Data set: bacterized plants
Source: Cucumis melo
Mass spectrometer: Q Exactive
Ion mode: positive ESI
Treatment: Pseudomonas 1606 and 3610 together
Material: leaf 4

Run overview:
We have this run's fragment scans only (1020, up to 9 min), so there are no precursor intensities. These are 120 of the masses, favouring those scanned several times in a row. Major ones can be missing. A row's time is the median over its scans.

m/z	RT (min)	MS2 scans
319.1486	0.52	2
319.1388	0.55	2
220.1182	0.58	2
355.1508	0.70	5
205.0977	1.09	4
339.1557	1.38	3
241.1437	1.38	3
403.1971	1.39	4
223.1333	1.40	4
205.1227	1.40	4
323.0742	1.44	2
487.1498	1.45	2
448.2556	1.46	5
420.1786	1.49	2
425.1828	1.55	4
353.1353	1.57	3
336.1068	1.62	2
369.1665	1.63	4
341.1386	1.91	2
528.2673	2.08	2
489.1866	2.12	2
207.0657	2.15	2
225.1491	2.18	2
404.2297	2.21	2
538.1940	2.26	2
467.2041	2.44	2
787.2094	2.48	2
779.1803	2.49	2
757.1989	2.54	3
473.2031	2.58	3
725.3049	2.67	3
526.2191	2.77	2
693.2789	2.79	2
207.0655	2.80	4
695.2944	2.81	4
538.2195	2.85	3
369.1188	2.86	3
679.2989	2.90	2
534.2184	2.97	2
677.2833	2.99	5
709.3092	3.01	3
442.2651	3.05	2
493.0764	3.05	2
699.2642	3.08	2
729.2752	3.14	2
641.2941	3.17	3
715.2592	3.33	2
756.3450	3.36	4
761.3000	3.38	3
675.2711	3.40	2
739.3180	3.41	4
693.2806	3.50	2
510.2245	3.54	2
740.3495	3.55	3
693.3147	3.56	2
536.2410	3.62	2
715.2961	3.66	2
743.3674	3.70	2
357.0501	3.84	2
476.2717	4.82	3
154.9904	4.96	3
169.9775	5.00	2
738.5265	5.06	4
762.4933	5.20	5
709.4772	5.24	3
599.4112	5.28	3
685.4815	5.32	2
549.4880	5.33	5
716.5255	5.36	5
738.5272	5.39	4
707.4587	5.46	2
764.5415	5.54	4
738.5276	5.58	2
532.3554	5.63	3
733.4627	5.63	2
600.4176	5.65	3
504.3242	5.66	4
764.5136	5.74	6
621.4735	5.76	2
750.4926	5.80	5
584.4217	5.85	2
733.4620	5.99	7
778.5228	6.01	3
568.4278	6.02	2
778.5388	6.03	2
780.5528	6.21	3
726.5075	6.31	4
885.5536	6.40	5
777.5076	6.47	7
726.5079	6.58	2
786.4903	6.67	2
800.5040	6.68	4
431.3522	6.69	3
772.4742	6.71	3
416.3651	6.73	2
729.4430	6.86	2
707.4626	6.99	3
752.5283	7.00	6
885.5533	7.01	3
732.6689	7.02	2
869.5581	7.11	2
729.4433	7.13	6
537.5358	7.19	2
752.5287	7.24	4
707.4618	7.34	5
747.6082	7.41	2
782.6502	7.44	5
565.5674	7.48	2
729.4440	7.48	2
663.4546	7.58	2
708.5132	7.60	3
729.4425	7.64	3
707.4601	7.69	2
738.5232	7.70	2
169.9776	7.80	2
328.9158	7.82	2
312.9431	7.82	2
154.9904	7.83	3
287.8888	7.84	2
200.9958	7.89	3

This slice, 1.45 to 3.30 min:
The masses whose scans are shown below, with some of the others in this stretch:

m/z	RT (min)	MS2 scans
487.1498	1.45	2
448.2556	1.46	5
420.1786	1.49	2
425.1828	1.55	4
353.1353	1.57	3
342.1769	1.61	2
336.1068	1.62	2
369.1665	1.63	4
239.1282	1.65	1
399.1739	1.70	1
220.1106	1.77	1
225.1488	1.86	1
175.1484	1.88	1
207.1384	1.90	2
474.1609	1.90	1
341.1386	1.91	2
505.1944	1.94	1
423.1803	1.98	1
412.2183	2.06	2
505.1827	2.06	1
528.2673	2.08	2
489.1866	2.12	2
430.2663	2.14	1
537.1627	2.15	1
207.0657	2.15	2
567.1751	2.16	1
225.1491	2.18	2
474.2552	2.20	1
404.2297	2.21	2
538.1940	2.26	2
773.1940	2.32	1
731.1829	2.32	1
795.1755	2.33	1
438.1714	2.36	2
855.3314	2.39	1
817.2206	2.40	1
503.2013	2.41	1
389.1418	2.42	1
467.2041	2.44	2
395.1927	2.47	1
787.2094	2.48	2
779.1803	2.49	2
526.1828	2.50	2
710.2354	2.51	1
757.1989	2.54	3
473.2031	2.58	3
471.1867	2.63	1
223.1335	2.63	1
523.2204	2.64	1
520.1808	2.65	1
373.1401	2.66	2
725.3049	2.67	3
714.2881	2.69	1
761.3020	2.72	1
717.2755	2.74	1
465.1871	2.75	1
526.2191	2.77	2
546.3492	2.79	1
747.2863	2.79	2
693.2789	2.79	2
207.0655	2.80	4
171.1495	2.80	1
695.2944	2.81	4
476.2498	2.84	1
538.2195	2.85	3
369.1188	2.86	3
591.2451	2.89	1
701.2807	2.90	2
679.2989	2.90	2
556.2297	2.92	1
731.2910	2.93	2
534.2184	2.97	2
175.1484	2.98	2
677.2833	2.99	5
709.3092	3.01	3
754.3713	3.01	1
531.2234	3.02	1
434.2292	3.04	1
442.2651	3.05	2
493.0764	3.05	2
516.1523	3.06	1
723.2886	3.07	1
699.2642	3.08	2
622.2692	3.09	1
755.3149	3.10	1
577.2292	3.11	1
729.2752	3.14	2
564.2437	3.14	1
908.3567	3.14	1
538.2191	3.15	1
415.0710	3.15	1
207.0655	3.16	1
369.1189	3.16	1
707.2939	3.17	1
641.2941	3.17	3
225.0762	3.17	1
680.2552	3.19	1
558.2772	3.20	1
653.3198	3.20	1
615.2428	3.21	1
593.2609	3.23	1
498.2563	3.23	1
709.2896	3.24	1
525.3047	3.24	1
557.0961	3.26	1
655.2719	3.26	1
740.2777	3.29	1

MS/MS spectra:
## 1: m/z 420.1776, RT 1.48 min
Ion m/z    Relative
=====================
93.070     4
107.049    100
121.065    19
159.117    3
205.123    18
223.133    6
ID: By mass alone: 121.065 C8H9O+, 107.049 C7H7O+.

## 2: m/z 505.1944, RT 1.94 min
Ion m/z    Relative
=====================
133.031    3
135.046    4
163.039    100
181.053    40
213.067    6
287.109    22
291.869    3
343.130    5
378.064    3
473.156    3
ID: Tentative formulas, best first: C24H33N4O4S2+, score 0.11; C26H30N2NaO7+, score 0.11.

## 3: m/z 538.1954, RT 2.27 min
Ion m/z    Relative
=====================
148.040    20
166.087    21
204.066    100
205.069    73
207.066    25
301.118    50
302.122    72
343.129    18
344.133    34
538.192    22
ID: Not annotated.

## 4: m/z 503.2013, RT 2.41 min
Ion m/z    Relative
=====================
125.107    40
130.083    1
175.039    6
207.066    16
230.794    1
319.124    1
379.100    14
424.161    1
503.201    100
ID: By mass alone: 125.107 C7H13N2+. Tentative formulas, best first: C29H31N2O4S+, score 0.13.

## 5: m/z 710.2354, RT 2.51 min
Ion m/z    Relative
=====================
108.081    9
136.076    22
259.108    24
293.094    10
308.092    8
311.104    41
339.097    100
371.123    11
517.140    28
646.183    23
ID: By mass alone: 136.076 C8H10NO+, 108.081 C7H10N+. Tentative formulas, best first: C38H36N3O11+, score 0.16.

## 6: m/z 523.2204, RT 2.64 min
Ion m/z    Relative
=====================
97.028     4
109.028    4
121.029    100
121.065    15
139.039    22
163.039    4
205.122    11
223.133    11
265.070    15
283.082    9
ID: By mass alone: 139.039 C7H7O3+, 121.065 C8H9O+.

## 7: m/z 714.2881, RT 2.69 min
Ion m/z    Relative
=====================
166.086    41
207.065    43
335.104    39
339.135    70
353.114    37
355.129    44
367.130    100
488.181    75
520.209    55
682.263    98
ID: Mass differences fit CH4O to 682.263. Tentative formulas, best first: C35H44N3O13+, score 0.12.

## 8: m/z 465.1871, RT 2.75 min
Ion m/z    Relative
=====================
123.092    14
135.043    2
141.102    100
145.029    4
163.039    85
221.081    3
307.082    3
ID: By mass alone: 141.102 C7H13N2O+, 123.092 C7H11N2+. Tentative formulas, best first: C22H29N2O9+, score 0.82. If right, neutral C22H28N2O9, [M+H]+.

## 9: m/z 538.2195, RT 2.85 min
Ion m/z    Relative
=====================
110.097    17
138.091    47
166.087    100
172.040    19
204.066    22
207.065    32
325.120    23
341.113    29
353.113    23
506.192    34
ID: Mass differences fit CH4O to 506.192. Likely formula C28H31N3O8 ([M+H]+, ion C28H32N3O8+). Estimated probability 0.80.

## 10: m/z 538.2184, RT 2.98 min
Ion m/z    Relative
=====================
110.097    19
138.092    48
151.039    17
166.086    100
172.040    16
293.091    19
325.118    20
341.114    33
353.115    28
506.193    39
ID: Mass differences fit CH4O to 506.193. Likely formula C28H31N3O8 ([M+H]+, ion C28H32N3O8+). Estimated probability 0.81.

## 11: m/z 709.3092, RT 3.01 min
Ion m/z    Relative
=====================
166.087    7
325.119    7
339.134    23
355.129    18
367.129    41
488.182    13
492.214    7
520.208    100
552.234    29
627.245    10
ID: Tentative formulas, best first: C36H45N4O11+, score 0.09.

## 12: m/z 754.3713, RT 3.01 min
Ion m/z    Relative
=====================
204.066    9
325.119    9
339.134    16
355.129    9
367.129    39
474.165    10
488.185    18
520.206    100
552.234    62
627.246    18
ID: Tentative formulas, best first: C43H52N3O9+, score 0.10.

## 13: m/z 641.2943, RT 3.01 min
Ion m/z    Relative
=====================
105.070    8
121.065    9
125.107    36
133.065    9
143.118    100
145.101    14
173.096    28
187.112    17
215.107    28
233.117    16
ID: By mass alone: 145.101 C11H13+, 143.118 C7H15N2O+, 125.107 C7H13N2+, 121.065 C8H9O+, 105.070 C8H9+. Tentative formulas, best first: C30H45N2O13+, score 0.09.

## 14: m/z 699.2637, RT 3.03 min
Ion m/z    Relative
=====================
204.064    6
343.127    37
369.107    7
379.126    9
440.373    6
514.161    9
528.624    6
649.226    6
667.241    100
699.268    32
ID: Assigned ions: 369.107 C17H18N2NaO6+, 343.127 C16H20N2NaO5+, 204.064 C9H11NNaO3+. Likely formula C35H40N4O10 ([M+Na]+, ion C35H40N4NaO10+).

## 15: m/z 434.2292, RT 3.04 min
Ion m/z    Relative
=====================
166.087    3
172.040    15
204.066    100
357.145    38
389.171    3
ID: Fragments: 357.145 C19H21N2O5+, 204.066 C11H10NO3+. Best ion formula, uncertain: C22H32N3O6+. Estimated probability 0.80.

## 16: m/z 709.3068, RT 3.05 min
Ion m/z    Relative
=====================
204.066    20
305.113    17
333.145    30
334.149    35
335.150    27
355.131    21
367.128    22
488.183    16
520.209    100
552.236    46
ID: Not annotated.

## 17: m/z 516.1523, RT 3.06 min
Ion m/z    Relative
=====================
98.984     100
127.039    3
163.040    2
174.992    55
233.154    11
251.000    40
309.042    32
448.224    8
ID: No confident match or formula.

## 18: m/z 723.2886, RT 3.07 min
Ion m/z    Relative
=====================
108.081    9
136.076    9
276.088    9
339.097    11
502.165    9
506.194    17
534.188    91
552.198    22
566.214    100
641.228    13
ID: By mass alone: 136.076 C8H10NO+, 108.081 C7H10N+.

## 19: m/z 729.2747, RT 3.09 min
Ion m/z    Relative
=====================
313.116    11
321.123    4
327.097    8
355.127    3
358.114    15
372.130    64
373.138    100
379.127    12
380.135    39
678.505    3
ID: Best ion formula, uncertain: C36H42N4NaO11+. Another ion of the same compound would help confirm this. Estimated probability 0.74.

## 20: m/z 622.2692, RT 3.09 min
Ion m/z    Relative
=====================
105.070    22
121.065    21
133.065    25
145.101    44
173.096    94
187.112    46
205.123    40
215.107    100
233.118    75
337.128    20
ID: Best ion formula, uncertain: C27H44NO15+. Estimated probability 0.51.

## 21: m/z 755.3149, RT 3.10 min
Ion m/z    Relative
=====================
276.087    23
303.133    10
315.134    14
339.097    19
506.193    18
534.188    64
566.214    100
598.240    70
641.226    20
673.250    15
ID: Unassigned.

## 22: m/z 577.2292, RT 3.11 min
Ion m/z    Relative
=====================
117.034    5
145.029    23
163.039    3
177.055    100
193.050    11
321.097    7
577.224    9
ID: Fragment formulas: 177.055 C10H9O3+, 145.029 C9H5O2+. Best ion formula, uncertain: C29H37O12+. Estimated probability 0.87.

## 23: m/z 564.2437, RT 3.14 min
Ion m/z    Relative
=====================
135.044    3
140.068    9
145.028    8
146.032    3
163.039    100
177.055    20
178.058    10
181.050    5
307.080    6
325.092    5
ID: Likely formula C28H34O11 ([M+NH4]+, ion C28H38NO11+). Estimated probability 0.76.

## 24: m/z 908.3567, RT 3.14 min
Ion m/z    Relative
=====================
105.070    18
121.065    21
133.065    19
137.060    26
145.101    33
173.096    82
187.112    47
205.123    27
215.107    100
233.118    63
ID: By mass alone: 145.101 C11H13+, 121.065 C8H9O+, 105.070 C8H9+.

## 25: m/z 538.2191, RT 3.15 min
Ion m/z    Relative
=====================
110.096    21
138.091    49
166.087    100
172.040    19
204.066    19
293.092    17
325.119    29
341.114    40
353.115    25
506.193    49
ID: Mass differences fit CH4O to 506.193. Fragment formulas: 506.193 C27H28N3O7+, 341.114 C18H17N2O5+, 166.087 C9H12NO2+, 138.091 C8H12NO+. Likely formula C28H31N3O8 ([M+H]+, ion C28H32N3O8+). Estimated probability 0.82.

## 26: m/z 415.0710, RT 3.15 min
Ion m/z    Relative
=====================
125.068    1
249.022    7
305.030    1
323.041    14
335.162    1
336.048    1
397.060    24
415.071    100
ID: Mass differences fit H2O to 397.060. Tentative formulas, best first: C17H19O10S+, score 0.34.

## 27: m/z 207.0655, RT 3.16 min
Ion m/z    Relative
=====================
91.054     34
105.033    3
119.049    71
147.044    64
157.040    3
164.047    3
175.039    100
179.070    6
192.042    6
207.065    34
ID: Composition C11H11O4+; not identified further. Estimated probability 1.00. Class: Cinnamic acids and derivatives. May be an in-source fragment.

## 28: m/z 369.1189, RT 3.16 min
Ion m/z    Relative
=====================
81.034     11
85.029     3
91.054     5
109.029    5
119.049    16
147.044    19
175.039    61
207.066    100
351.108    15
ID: Composition C17H21O9+; not identified further. Estimated probability 1.00. Class: Cinnamic acids and derivatives.

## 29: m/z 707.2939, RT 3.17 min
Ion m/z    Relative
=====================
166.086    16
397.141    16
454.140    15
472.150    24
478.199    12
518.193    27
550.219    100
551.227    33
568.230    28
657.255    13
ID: Likely formula C36H42N4O11 ([M+H]+, ion C36H43N4O11+). Estimated probability 0.76.

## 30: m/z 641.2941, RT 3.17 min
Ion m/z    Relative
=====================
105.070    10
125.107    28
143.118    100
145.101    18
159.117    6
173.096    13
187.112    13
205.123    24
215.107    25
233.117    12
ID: By mass alone: 159.117 C12H15+, 145.101 C11H13+, 143.118 C7H15N2O+, 125.107 C7H13N2+, 105.070 C8H9+. Tentative formulas, best first: C30H45N2O13+, score 0.14.

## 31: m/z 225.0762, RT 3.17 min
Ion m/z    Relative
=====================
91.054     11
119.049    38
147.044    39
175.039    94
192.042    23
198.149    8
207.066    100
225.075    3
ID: Fragment formulas: 207.066 C11H11O4+, 175.039 C10H7O3+, 147.044 C9H7O2+, 119.049 C8H7O+. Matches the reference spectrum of Sinapic acid. Formula C11H12O5, ion [M+H]+, structure COc1cc(C=CC(=O)O)cc(OC)c1O. Belongs to Phenylpropanoids and polyketides > Cinnamic acids and derivatives.

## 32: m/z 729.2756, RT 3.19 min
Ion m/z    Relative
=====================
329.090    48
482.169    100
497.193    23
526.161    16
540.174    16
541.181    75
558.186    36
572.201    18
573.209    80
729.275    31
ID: Appears at about the same time as scan 29, and the two masses fit one molecule, C36H42N4O11, as [M+H]+ there and [M+Na]+ here. So this ion is probably C36H42N4NaO11+.

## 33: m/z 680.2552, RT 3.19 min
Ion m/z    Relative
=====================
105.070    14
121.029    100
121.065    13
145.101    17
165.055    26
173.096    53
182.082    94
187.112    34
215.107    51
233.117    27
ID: Tentative formulas, best first: C32H42NO15+, score 0.73. If right, neutral C32H38O15, [M+NH4]+. Assuming C32H42NO15+: peaks explained: 182.082 C9H12NO3+, 173.096 C12H13O+, 121.029 C7H5O2+.

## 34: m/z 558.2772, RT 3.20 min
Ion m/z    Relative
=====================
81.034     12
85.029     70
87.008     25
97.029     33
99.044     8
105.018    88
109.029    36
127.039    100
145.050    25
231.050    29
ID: Likely formula C23H40O14 ([M+NH4]+, ion C23H44NO14+). Estimated probability 0.98.

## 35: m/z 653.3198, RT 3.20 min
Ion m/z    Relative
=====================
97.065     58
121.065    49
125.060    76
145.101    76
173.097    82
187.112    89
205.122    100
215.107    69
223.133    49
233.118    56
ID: By mass alone: 145.101 C11H13+, 125.060 C7H9O2+, 121.065 C8H9O+, 97.065 C6H9O+. Tentative formulas, best first: C33H49O13+, score 0.14.

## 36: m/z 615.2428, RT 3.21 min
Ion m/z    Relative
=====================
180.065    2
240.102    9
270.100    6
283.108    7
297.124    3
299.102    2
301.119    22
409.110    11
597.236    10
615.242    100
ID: Best ion formula, uncertain: C30H40NaO12+. Another ion of the same compound would help confirm this.

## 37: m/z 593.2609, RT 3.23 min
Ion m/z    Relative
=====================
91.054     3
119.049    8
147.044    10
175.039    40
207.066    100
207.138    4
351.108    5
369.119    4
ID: Fragment formulas: 207.066 C11H11O4+, 175.039 C10H7O3+. Best ion formula, uncertain: C30H41O12+. Estimated probability 0.84.

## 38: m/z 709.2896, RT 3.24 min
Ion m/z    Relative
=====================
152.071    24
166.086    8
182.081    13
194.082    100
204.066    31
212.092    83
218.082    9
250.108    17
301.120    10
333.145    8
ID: By mass alone: 152.071 C8H10NO2+.

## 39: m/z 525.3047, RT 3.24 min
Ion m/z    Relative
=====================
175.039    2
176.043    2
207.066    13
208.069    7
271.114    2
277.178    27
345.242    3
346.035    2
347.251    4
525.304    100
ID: Mass differences fit C6H12O6 to 345.242. Likely formula C26H46O9 ([M+Na]+, ion C26H46NaO9+). Estimated probability 0.91. Class: Prenol lipids. This scan alone may not settle the call.

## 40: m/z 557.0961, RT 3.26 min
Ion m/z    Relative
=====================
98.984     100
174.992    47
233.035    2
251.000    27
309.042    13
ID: Tentative formulas, best first: C21H28NaO12P2+, score 0.42.

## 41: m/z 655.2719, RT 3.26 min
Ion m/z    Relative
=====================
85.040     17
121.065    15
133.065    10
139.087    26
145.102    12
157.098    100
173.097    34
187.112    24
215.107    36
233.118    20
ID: By mass alone: 157.098 C7H13N2O2+, 145.102 C11H13+, 139.087 C7H11N2O+, 121.065 C8H9O+, 85.040 C3H5N2O+. Tentative formulas, best first: C30H43N2O14+, score 0.49.

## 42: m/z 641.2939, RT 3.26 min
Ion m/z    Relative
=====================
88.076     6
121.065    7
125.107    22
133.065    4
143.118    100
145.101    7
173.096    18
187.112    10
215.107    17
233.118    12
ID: By mass alone: 145.101 C11H13+, 143.118 C7H15N2O+, 125.107 C7H13N2+, 121.065 C8H9O+, 88.076 C4H10NO+. Tentative formulas, best first: C30H45N2O13+, score 0.12.

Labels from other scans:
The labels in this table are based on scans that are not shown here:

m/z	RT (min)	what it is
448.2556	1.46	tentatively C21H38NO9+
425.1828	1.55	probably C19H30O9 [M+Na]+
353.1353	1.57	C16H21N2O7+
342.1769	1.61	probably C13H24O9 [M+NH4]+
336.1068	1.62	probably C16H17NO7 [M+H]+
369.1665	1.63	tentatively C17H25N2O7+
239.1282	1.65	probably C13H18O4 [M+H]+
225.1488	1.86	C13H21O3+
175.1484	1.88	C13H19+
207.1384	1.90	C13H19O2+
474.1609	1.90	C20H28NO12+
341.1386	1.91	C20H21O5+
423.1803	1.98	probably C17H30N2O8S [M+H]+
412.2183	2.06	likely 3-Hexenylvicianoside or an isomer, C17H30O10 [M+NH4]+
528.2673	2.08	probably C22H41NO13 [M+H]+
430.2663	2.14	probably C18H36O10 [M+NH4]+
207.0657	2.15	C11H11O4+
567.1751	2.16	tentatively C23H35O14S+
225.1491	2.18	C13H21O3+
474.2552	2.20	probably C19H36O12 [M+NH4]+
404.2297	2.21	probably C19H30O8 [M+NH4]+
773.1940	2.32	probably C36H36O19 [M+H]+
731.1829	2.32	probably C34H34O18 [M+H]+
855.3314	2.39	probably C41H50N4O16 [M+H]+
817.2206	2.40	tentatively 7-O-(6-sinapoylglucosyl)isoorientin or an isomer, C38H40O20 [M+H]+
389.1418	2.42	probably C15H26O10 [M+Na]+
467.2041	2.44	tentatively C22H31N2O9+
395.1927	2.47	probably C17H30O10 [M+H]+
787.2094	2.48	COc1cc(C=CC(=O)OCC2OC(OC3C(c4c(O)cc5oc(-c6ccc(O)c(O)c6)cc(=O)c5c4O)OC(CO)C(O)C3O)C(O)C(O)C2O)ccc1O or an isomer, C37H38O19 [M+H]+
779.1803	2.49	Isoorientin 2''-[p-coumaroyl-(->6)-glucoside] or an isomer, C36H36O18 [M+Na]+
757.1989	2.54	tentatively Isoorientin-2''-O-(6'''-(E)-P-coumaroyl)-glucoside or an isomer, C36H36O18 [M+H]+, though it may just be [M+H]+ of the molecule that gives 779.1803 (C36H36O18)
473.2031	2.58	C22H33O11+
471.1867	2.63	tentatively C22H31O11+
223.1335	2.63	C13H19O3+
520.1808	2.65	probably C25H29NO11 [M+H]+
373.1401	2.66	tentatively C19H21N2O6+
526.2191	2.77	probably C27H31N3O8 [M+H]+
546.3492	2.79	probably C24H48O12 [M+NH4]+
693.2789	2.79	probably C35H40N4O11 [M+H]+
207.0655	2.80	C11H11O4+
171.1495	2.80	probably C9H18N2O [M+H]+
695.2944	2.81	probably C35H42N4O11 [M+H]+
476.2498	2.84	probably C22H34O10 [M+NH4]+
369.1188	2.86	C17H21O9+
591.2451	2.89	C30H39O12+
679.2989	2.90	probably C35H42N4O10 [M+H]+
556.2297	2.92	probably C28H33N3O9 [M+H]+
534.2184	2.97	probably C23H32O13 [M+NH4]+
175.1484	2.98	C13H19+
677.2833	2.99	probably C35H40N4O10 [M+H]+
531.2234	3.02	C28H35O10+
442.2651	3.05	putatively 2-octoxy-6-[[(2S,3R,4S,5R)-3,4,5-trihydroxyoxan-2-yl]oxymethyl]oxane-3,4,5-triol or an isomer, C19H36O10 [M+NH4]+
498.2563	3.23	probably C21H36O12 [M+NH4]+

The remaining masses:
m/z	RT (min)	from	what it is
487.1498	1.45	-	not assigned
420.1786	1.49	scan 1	not assigned
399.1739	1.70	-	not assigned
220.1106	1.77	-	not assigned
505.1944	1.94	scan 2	not assigned
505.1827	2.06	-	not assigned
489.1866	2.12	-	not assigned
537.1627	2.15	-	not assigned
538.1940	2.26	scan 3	not assigned
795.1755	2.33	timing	probably [M+Na]+ of the molecule that gives 773.1940 (C36H36O19)
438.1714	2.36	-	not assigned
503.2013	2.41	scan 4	not assigned
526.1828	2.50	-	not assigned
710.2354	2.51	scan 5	not assigned
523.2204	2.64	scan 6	not assigned
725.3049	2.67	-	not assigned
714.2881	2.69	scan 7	not assigned
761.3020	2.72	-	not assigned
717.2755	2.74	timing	probably [M+Na]+ of the molecule that gives 695.2944 (C35H42N4O11)
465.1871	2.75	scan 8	not assigned
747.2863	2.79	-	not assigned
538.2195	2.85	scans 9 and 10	probably C28H31N3O8 [M+H]+
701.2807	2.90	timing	probably [M+Na]+ of the molecule that gives 679.2989 (C35H42N4O10)
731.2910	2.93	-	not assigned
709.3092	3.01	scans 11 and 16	not assigned
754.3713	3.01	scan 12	not assigned
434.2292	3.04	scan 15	tentatively C22H32N3O6+
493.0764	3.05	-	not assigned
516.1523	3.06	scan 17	not assigned
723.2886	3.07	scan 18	not assigned
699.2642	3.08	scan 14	probably C35H40N4O10 [M+Na]+
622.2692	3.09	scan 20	tentatively C27H44NO15+
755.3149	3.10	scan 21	not assigned
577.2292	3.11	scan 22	tentatively C29H37O12+
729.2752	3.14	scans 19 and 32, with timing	probably [M+Na]+ of the molecule that gives 707.2939 (C36H42N4O11)
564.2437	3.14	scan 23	probably C28H34O11 [M+NH4]+
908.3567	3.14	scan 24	not assigned
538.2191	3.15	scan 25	probably C28H31N3O8 [M+H]+
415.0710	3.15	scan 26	not assigned
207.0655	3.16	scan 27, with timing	probably [M+H-H2O]+ of the molecule that gives 225.0762 (putatively Sinapic acid)
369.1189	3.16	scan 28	C17H21O9+
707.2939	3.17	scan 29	probably C36H42N4O11 [M+H]+
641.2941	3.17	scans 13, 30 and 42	not assigned
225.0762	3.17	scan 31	putatively Sinapic acid, C11H12O5 [M+H]+
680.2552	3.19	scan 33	not assigned
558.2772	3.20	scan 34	probably C23H40O14 [M+NH4]+
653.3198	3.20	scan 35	not assigned
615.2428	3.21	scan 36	tentatively C30H40NaO12+
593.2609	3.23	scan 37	tentatively C30H41O12+
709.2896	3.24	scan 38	not assigned
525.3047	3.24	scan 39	probably C26H46O9 [M+Na]+
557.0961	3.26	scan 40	not assigned
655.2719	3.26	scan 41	not assigned
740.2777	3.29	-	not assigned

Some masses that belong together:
- At 2.32 min, 2 masses probably come from one molecule, C36H36O19: 773.1940 [M+H]+ and 795.1755 [M+Na]+.
- At 2.81 min, 2 masses probably come from one molecule, C35H42N4O11: 695.2944 [M+H]+ and 717.2755 [M+Na]+.
- At 2.90 min, 2 masses probably come from one molecule, C35H42N4O10: 679.2989 [M+H]+ and 701.2807 [M+Na]+.
- At 3.17 min, 2 masses probably come from one molecule, C36H42N4O11: 707.2939 [M+H]+ and 729.2752 [M+Na]+.
- At 3.17 min, 2 masses probably come from one molecule, putatively Sinapic acid (C11H12O5): 225.0762 [M+H]+ and 207.0655 [M+H-H2O]+.